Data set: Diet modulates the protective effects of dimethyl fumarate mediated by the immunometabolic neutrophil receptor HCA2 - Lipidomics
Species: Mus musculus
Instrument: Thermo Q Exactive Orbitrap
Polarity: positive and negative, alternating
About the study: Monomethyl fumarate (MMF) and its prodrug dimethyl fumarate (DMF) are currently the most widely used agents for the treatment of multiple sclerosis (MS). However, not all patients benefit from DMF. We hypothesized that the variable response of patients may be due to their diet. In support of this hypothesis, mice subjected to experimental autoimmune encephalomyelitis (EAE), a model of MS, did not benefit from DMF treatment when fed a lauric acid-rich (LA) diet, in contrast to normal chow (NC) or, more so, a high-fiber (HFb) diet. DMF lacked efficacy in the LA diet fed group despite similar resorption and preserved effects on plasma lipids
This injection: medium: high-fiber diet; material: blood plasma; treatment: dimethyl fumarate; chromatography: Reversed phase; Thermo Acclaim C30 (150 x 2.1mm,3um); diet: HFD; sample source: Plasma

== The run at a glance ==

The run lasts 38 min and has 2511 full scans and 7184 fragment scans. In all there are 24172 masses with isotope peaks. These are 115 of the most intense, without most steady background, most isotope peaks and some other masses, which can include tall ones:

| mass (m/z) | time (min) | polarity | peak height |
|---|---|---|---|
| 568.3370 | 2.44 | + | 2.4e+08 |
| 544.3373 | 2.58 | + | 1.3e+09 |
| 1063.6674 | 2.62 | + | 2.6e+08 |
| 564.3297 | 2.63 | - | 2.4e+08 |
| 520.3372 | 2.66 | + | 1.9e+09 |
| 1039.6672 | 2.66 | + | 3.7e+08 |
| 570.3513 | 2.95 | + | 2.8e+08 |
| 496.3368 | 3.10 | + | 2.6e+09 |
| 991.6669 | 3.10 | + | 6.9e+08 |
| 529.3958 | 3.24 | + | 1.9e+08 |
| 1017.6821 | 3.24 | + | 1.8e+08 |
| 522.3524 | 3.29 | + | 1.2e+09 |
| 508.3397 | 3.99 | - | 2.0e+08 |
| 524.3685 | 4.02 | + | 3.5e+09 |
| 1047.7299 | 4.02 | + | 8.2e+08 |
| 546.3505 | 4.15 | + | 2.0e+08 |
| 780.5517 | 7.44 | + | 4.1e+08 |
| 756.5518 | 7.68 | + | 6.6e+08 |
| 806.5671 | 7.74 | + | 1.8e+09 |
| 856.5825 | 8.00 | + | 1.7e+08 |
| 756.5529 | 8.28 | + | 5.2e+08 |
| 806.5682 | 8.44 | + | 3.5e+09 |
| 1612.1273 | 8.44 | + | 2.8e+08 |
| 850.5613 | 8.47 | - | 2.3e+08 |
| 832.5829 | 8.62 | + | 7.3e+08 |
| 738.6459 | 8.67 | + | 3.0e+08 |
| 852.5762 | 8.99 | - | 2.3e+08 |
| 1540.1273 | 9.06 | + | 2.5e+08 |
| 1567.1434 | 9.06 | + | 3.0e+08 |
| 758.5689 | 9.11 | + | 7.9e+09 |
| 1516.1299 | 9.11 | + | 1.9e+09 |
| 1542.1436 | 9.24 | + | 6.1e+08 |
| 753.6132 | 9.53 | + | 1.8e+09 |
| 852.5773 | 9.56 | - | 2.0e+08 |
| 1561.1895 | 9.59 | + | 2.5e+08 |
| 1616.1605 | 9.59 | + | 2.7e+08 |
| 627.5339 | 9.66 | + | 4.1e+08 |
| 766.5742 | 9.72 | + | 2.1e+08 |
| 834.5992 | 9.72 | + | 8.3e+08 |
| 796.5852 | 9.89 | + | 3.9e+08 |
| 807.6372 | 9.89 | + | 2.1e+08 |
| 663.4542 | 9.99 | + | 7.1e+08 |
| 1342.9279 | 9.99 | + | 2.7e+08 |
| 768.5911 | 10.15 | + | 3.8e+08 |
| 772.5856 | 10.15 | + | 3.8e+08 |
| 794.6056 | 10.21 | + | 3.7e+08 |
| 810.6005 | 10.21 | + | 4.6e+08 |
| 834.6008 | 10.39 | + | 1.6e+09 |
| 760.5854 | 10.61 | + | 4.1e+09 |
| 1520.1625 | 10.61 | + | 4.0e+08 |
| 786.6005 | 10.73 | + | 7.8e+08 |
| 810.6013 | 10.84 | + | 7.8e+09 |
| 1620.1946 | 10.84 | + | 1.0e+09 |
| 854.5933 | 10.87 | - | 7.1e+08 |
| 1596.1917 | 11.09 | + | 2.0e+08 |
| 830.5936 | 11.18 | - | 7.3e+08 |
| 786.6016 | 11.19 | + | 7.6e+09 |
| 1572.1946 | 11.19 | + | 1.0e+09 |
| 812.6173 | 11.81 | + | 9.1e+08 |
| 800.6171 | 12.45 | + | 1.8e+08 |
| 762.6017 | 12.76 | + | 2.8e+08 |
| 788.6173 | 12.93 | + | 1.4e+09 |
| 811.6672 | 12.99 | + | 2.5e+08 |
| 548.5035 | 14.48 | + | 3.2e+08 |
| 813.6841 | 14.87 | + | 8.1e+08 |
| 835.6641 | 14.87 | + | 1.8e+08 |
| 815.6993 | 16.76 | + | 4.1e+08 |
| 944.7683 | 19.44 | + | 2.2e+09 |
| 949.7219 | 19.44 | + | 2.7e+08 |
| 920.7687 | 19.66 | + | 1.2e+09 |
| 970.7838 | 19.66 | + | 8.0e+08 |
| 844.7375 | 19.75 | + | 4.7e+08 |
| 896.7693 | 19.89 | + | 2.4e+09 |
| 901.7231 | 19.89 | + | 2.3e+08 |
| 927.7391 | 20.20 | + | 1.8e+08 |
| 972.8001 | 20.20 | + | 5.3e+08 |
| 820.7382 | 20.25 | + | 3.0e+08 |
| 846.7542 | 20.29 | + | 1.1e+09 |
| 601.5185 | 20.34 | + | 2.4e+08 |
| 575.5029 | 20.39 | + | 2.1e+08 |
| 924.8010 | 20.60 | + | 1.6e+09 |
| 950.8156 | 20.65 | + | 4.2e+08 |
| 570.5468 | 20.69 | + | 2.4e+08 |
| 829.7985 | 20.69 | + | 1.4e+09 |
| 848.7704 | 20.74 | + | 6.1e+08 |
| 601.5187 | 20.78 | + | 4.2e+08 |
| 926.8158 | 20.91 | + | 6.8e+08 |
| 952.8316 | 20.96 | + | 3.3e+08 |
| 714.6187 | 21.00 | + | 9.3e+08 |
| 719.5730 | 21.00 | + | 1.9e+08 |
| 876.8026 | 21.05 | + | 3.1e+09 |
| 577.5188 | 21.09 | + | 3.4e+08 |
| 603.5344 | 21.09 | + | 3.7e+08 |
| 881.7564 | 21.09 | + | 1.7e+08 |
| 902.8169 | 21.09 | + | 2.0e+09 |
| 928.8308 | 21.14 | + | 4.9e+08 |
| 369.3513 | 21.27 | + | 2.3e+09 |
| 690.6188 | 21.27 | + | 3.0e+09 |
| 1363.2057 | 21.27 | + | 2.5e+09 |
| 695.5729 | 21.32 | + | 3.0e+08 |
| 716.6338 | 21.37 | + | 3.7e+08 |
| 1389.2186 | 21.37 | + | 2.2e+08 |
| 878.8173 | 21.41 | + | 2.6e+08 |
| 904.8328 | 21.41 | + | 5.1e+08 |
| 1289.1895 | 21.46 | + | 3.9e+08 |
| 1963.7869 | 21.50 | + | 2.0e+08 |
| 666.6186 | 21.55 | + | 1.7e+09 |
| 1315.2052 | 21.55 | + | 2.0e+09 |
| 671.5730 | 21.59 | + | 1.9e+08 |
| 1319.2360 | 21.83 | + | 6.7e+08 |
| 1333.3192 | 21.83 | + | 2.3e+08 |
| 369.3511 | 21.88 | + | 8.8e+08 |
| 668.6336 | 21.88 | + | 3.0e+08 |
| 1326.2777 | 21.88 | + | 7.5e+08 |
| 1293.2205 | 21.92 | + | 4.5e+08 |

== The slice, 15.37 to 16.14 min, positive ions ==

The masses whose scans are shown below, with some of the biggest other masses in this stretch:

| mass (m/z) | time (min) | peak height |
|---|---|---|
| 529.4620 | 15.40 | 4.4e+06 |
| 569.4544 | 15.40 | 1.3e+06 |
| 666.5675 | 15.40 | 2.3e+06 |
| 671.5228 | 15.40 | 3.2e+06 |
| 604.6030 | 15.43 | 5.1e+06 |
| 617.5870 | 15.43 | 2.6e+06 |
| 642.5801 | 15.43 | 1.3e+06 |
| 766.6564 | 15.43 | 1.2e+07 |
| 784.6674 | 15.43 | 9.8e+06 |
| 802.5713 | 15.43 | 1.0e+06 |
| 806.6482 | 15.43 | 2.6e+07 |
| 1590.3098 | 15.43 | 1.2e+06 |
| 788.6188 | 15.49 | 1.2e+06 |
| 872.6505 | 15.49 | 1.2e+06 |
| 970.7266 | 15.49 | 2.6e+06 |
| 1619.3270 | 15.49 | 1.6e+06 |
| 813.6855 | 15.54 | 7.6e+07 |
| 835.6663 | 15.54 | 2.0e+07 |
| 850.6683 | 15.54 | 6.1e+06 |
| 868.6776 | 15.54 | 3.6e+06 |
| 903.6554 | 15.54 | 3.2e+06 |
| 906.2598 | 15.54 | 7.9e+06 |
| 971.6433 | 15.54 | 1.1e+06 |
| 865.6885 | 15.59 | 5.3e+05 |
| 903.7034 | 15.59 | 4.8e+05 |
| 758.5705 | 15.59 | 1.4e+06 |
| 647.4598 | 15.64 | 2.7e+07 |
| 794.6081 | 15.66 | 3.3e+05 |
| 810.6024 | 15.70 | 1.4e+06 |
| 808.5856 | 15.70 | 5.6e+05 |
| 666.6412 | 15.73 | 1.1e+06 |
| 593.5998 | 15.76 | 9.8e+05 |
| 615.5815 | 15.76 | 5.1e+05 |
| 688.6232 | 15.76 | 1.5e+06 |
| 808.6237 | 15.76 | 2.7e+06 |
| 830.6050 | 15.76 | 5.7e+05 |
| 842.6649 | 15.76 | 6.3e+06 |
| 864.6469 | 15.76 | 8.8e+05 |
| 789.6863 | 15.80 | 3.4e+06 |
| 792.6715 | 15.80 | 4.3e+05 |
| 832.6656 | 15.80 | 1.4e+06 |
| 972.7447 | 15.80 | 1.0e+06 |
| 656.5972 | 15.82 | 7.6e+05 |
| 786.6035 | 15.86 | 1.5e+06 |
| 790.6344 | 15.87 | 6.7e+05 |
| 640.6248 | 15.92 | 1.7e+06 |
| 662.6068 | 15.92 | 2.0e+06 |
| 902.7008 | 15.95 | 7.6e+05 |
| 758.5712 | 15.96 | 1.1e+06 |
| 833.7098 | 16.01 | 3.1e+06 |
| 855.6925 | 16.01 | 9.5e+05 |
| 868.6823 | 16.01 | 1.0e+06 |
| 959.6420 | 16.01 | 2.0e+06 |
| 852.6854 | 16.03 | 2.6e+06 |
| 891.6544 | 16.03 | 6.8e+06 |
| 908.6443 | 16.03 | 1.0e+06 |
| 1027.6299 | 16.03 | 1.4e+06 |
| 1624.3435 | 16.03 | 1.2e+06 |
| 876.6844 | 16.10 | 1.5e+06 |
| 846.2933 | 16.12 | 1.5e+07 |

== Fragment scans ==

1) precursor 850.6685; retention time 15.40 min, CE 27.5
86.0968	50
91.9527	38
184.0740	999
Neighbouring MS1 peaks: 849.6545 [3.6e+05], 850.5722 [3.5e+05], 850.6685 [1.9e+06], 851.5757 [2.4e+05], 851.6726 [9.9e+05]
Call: Level 3: PC O-42:5 | C50H92NO7P | [M+H]+.
Assigned peaks: 184.0740: C5H15NO4P+; 86.0968: C5H12N+

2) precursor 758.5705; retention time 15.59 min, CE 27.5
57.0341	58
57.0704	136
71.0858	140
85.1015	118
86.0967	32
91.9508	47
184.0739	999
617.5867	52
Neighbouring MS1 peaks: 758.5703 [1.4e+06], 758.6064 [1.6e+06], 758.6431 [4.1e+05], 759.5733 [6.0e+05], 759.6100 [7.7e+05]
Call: Likely formula C42H80NO8P ([M+H]+, ion C42H81NO8P+). Likely class: Glycerophospholipids.
Assigned peaks: 617.5867: C41H77O3+; 184.0739: C5H15NO4P+; 85.1015: C6H13+; 71.0858: C5H11+; 57.0704: C4H9+; 57.0341: C3H5O+

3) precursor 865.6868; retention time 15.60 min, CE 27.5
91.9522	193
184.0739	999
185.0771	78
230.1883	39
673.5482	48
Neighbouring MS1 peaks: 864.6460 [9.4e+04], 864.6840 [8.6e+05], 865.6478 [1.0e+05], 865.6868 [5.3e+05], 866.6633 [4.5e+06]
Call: Best ion formula, uncertain: C51H95NO7P+.

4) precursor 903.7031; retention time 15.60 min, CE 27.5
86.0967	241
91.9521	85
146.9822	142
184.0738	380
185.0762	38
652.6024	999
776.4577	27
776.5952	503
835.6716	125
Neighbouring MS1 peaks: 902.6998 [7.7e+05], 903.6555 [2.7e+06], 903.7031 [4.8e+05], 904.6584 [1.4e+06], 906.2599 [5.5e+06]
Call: Likely the lipid PC O-46:7 (C54H96NO7P, [M+H]+). The selected precursor is its M+1 isotope peak. The spectrum may be mixed.

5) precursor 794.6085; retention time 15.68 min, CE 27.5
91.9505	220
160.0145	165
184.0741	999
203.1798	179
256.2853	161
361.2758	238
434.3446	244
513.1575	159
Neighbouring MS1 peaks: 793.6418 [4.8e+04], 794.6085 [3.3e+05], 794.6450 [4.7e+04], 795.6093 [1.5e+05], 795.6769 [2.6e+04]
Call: Level 3: PC O-38:5 | C46H84NO7P | [M+H]+.
Assigned peaks: 434.3446: C30H44NO+; 361.2758: C23H37O3+; 203.1798: C15H23+; 184.0741: C5H15NO4P+

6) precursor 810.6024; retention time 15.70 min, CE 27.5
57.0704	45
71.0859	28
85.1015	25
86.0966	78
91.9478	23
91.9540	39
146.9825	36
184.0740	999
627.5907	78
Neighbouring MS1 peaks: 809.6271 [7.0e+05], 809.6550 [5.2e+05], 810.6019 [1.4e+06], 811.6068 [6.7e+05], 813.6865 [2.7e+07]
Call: Likely formula C46H84NO8P ([M+H]+, ion C46H85NO8P+). Likely class: Glycerophospholipids.
Assigned peaks: 184.0740: C5H15NO4P+; 86.0966: C5H12N+; 57.0704: C4H9+

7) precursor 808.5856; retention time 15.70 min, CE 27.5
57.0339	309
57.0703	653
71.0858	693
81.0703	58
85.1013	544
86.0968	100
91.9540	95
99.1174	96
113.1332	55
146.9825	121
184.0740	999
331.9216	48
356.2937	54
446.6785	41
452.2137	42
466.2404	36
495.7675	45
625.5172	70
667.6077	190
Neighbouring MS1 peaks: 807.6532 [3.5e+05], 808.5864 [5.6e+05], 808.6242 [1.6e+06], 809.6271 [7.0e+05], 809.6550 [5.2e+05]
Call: Composition C44H84NNaO8P+; not identified further. Likely class: Glycerophospholipids. Another ion of the same compound would help confirm this.
Assigned peaks: 146.9825: C2H5NaO4P+; 113.1332: C8H17+; 99.1174: C7H15+; 86.0968: C5H12N+; 85.1013: C6H13+; 81.0703: C6H9+; 71.0858: C5H11+; 57.0703: C4H9+; 57.0339: C3H5O+

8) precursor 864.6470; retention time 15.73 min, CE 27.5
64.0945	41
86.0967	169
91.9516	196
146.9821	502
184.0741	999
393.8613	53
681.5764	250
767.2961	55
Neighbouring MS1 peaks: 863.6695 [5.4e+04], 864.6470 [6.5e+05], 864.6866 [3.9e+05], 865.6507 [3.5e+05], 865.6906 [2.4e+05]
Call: Composition C48H92NNaO8P+; not identified further. Another ion of the same compound would help confirm this.
Assigned peaks: 146.9821: C2H5NaO4P+; 86.0967: C5H12N+

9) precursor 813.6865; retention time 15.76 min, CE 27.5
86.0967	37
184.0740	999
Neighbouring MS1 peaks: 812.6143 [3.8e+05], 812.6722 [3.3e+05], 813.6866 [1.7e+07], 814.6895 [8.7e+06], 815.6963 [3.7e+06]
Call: Likely formula C47H93N2O6P ([M+H]+, ion C47H94N2O6P+). Likely class: Sphingolipids.
Assigned peaks: 184.0740: C5H15NO4P+

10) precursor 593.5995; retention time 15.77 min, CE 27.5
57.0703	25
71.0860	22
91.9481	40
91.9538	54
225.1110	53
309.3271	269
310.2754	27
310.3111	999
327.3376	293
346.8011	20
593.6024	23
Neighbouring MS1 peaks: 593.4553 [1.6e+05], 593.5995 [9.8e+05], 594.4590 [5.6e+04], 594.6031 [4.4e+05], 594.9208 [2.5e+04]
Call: [M+H]+ of C38H76N2O2; probably CCCCCCCCCCCCCCCCCC(=O)NCCNC(=O)CCCCCCCCCCCCCCCCC or a near isomer. Likely class: Fatty Acyls.
Assigned peaks: 593.6024: precursor; 327.3376: C20H43N2O+; 310.3111: C20H40NO+; 309.3271: C20H41N2+

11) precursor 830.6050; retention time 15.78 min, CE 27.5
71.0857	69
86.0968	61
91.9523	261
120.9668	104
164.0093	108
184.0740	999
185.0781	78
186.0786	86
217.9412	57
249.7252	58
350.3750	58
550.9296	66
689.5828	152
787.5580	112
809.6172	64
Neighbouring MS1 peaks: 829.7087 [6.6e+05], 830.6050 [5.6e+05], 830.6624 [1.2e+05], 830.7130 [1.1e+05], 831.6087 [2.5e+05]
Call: Precursor ion composition C49H85NO7P+; no structure assigned.
Assigned peaks: 787.5580: C46H78NO7P+•; 184.0740: C5H15NO4P+; 86.0968: C5H12N+; 71.0857: C5H11+

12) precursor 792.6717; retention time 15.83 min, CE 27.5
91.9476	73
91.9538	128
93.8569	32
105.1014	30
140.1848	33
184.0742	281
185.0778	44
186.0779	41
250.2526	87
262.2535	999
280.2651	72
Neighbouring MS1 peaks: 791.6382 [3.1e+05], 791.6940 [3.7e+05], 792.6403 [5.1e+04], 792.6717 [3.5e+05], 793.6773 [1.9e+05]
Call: Likely the lipid HexCer 42:2;O2 (C48H91NO8, [M+H-H2O]+).
Assigned peaks: 280.2651: C18H34NO+; 262.2535: C18H32N+; 250.2526: C17H32N+

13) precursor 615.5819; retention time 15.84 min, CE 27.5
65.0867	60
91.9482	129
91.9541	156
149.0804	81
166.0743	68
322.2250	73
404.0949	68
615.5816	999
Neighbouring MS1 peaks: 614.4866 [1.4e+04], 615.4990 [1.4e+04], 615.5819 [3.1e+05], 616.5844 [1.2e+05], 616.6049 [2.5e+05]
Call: Comes out with scan 10, and together they fit one molecule, C38H76N2O2, as [M+H]+ there and [M+Na]+ here. That would make the ion C38H76N2NaO2+.

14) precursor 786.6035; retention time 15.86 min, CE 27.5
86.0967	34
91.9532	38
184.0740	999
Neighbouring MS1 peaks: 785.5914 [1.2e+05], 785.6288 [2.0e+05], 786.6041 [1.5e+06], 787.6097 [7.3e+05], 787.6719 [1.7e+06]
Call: Lipid: PC 36:2 (C44H84NO8P, [M+H]+). Sum composition; the individual chains are not resolved.
Assigned peaks: 184.0740: C5H15NO4P+

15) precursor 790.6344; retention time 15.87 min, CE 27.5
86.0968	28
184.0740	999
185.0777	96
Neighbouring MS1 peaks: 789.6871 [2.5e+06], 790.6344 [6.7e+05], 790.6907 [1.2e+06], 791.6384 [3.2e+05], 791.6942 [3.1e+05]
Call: Composition C44H89NO8P+; not identified further. Likely class: Glycerophospholipids.
Assigned peaks: 184.0740: C5H15NO4P+

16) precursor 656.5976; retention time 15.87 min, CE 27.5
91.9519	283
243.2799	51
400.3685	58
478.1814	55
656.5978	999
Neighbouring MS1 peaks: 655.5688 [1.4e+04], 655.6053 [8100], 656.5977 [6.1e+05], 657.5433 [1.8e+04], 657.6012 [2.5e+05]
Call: Best ion formula, uncertain: C41H79NNaO3+. Another ion of the same compound would help confirm this.

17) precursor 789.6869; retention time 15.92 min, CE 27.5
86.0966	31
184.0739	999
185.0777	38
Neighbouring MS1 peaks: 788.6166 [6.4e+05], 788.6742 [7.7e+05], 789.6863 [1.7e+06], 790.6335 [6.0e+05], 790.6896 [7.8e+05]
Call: Likely formula C45H93N2O6P ([M+H]+, ion C45H94N2O6P+). Likely class: Sphingolipids.
Assigned peaks: 184.0739: C5H15NO4P+

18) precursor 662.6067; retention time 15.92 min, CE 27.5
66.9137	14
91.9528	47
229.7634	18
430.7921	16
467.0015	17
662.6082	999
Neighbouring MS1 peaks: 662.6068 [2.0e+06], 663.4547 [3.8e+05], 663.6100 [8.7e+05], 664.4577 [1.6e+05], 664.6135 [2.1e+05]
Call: Composition C40H81NNaO4+; not identified further. Another ion of the same compound would help confirm this.

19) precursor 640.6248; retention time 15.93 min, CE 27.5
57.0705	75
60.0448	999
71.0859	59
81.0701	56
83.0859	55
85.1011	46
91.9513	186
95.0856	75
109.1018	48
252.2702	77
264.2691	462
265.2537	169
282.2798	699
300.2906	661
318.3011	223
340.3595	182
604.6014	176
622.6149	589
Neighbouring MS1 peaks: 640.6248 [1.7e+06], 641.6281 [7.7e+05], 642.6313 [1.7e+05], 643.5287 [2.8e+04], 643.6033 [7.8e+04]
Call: A weak lead: Cer 40:0;O3, C40H81NO4, [M+H]+.
Assigned peaks: 622.6149: C40H80NO3+ (H2O lost); 604.6014: C40H78NO2+ (2 H2O lost); 340.3595: C22H46NO+; 318.3011: C18H40NO3+; 300.2906: C18H38NO2+; 282.2798: C18H36NO+; 265.2537: C18H33O+; 264.2691: C18H34N+; 252.2702: C17H34N+; 109.1018: C8H13+; 95.0856: C7H11+; 85.1011: C6H13+; 83.0859: C6H11+; 81.0701: C6H9+; 71.0859: C5H11+; 60.0448: C2H6NO+; 57.0705: C4H9+

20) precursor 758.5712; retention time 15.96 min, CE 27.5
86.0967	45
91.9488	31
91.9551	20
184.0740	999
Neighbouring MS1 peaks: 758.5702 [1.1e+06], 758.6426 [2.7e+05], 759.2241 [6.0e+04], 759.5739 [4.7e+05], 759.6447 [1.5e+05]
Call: phosphatidylcholine; PC 34:2; C42H80NO8P; [M+H]+.
Assigned peaks: 184.0740: C5H15NO4P+; 86.0967: C5H12N+

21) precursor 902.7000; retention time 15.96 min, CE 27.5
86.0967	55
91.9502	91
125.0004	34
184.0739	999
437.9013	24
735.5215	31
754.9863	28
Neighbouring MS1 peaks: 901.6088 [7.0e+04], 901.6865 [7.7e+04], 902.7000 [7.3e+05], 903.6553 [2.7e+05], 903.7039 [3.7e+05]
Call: Likely formula C54H96NO7P ([M+H]+, ion C54H97NO7P+).
Assigned peaks: 184.0739: C5H15NO4P+; 86.0967: C5H12N+

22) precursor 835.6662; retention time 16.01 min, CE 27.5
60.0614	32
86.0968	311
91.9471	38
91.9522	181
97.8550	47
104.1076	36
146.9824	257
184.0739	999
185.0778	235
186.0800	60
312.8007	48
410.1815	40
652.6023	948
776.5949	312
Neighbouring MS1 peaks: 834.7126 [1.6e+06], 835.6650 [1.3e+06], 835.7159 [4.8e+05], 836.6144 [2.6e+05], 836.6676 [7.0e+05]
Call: This mass peaks at the same time as that of scan 9, and together they fit one molecule, C47H93N2O6P, as [M+H]+ there and [M+Na]+ here. The ion is then C47H93N2NaO6P+.
Assigned peaks: 776.5949: C44H84NNaO6P+ (C3H9N lost); 146.9824: C2H5NaO4P+; 86.0968: C5H12N+

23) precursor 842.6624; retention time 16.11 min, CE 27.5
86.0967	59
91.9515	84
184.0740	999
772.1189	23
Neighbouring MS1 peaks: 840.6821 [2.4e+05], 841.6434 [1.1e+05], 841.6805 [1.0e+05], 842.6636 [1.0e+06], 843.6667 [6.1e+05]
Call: [M+H]+ of PC 40:2, C48H92NO8P (rule-based lipid annotation).
Assigned peaks: 184.0740: C5H15NO4P+; 86.0967: C5H12N+

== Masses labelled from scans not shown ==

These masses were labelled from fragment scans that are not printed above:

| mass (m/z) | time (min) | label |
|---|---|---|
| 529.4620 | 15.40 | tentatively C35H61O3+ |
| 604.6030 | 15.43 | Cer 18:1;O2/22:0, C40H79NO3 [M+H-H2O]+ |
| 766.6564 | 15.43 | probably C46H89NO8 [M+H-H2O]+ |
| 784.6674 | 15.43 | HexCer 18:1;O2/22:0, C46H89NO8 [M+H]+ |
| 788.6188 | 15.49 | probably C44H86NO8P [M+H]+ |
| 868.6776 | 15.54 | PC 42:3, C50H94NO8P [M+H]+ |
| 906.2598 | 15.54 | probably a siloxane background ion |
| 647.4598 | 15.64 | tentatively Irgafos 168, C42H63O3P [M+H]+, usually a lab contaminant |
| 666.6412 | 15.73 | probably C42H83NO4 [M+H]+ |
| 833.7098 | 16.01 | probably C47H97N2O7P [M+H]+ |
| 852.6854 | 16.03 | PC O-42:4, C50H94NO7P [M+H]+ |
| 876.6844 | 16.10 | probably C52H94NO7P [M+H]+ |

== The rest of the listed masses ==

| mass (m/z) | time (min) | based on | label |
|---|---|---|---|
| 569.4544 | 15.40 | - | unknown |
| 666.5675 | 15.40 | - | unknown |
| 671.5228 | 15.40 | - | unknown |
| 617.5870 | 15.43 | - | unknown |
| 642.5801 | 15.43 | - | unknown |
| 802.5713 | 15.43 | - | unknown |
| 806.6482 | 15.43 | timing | probably [M+Na]+ of the molecule that gives 784.6674 (HexCer 18:1;O2/22:0) |
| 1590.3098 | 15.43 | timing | probably [2M+Na]+ of the molecule that gives 784.6674 (HexCer 18:1;O2/22:0) |
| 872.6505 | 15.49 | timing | probably [M+Na]+ of the molecule that gives 850.6683 (PC O-42:5) |
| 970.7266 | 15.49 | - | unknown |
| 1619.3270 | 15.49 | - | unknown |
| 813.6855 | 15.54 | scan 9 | probably C47H93N2O6P [M+H]+ |
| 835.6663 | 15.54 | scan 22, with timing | probably [M+Na]+ of the molecule that gives 813.6855 (C47H93N2O6P) |
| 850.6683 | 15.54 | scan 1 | PC O-42:5, C50H92NO7P [M+H]+ |
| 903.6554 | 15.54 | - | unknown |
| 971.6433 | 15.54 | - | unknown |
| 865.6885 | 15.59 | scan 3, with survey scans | probably an isotope peak of 864.6849 |
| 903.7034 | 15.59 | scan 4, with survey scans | probably an isotope peak of 902.7002 |
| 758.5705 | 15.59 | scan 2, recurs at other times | probably C42H80NO8P [M+H]+ (perhaps background, or a peak's tail) |
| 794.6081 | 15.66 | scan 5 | PC O-38:5, C46H84NO7P [M+H]+ |
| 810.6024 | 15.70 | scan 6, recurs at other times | probably C46H84NO8P [M+H]+ (perhaps background, or a peak's tail) |
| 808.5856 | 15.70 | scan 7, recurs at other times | probably C44H84NNaO8P+ (perhaps background, or a peak's tail) |
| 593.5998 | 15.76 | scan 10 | likely CCCCCCCCCCCCCCCCCC(=O)NCCNC(=O)CCCCCCCCCCCCCCCCC or an isomer, C38H76N2O2 [M+H]+, usually a lab contaminant |
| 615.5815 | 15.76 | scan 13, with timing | probably [M+Na]+ of the molecule that gives 593.5998 (C38H76N2O2), usually a lab contaminant |
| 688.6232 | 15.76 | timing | probably [M+Na]+ of the molecule that gives 666.6412 (C42H83NO4) |
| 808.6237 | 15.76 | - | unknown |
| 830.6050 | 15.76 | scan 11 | C49H85NO7P+ |
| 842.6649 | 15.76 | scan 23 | PC 40:2, C48H92NO8P [M+H]+ |
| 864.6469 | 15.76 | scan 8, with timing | probably [M+Na]+ of the molecule that gives 842.6649 (PC 40:2) |
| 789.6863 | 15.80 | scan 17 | probably C45H93N2O6P [M+H]+ |
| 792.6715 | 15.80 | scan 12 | likely HexCer 42:2;O2, C48H91NO8 [M+H-H2O]+ |
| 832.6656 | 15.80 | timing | probably [M+Na]+ of the molecule that gives 792.6715 (likely HexCer 42:2;O2) |
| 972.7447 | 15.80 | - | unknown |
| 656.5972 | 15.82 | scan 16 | tentatively C41H79NNaO3+ |
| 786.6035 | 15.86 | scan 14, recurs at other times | PC 36:2, C44H84NO8P [M+H]+ (perhaps background, or a peak's tail) |
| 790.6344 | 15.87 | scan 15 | C44H89NO8P+ |
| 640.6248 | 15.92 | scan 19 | tentatively Cer 40:0;O3, C40H81NO4 [M+H]+ |
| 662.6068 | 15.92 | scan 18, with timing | probably [M+Na]+ of the molecule that gives 640.6248 (tentatively Cer 40:0;O3) |
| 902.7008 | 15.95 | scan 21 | probably C54H96NO7P [M+H]+ |
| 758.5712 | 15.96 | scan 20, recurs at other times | PC 34:2, C42H80NO8P [M+H]+ (perhaps background, or a peak's tail) |
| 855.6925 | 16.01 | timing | probably [M+Na]+ of the molecule that gives 833.7098 (C47H97N2O7P) |
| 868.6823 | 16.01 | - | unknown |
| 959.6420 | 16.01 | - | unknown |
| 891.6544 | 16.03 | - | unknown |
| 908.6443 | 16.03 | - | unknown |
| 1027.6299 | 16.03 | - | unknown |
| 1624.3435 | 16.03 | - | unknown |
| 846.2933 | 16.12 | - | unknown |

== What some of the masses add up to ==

- At 15.43 min, 3 masses probably come from one molecule, HexCer 18:1;O2/22:0 (C46H89NO8): 784.6674 [M+H]+, 806.6482 [M+Na]+ and 1590.3098 [2M+Na]+.
- At 15.54 min, 2 masses probably come from one molecule, PC O-42:5 (C50H92NO7P): 850.6683 [M+H]+ and 872.6505 [M+Na]+.
- At 15.54 min, 2 masses probably come from one molecule, C47H93N2O6P: 813.6855 [M+H]+ and 835.6663 [M+Na]+.
- At 15.73 min, 2 masses probably come from one molecule, C42H83NO4: 666.6412 [M+H]+ and 688.6232 [M+Na]+.
- At 15.76 min, 2 masses probably come from one molecule, PC 40:2 (C48H92NO8P): 842.6649 [M+H]+ and 864.6469 [M+Na]+.
- At 15.76 min, 2 masses probably come from one molecule, likely CCCCCCCCCCCCCCCCCC(=O)NCCNC(=O)CCCCCCCCCCCCCCCCC or an isomer (C38H76N2O2), usually a lab contaminant: 593.5998 [M+H]+ and 615.5815 [M+Na]+.
- At 15.80 min, 2 masses probably come from one molecule, likely HexCer 42:2;O2 (C48H91NO8): 792.6715 [M+H-H2O]+ and 832.6656 [M+Na]+.
- At 15.92 min, 2 masses probably come from one molecule, tentatively Cer 40:0;O3 (C40H81NO4): 640.6248 [M+H]+ and 662.6068 [M+Na]+.
- At 16.01 min, 2 masses probably come from one molecule, C47H97N2O7P: 833.7098 [M+H]+ and 855.6925 [M+Na]+.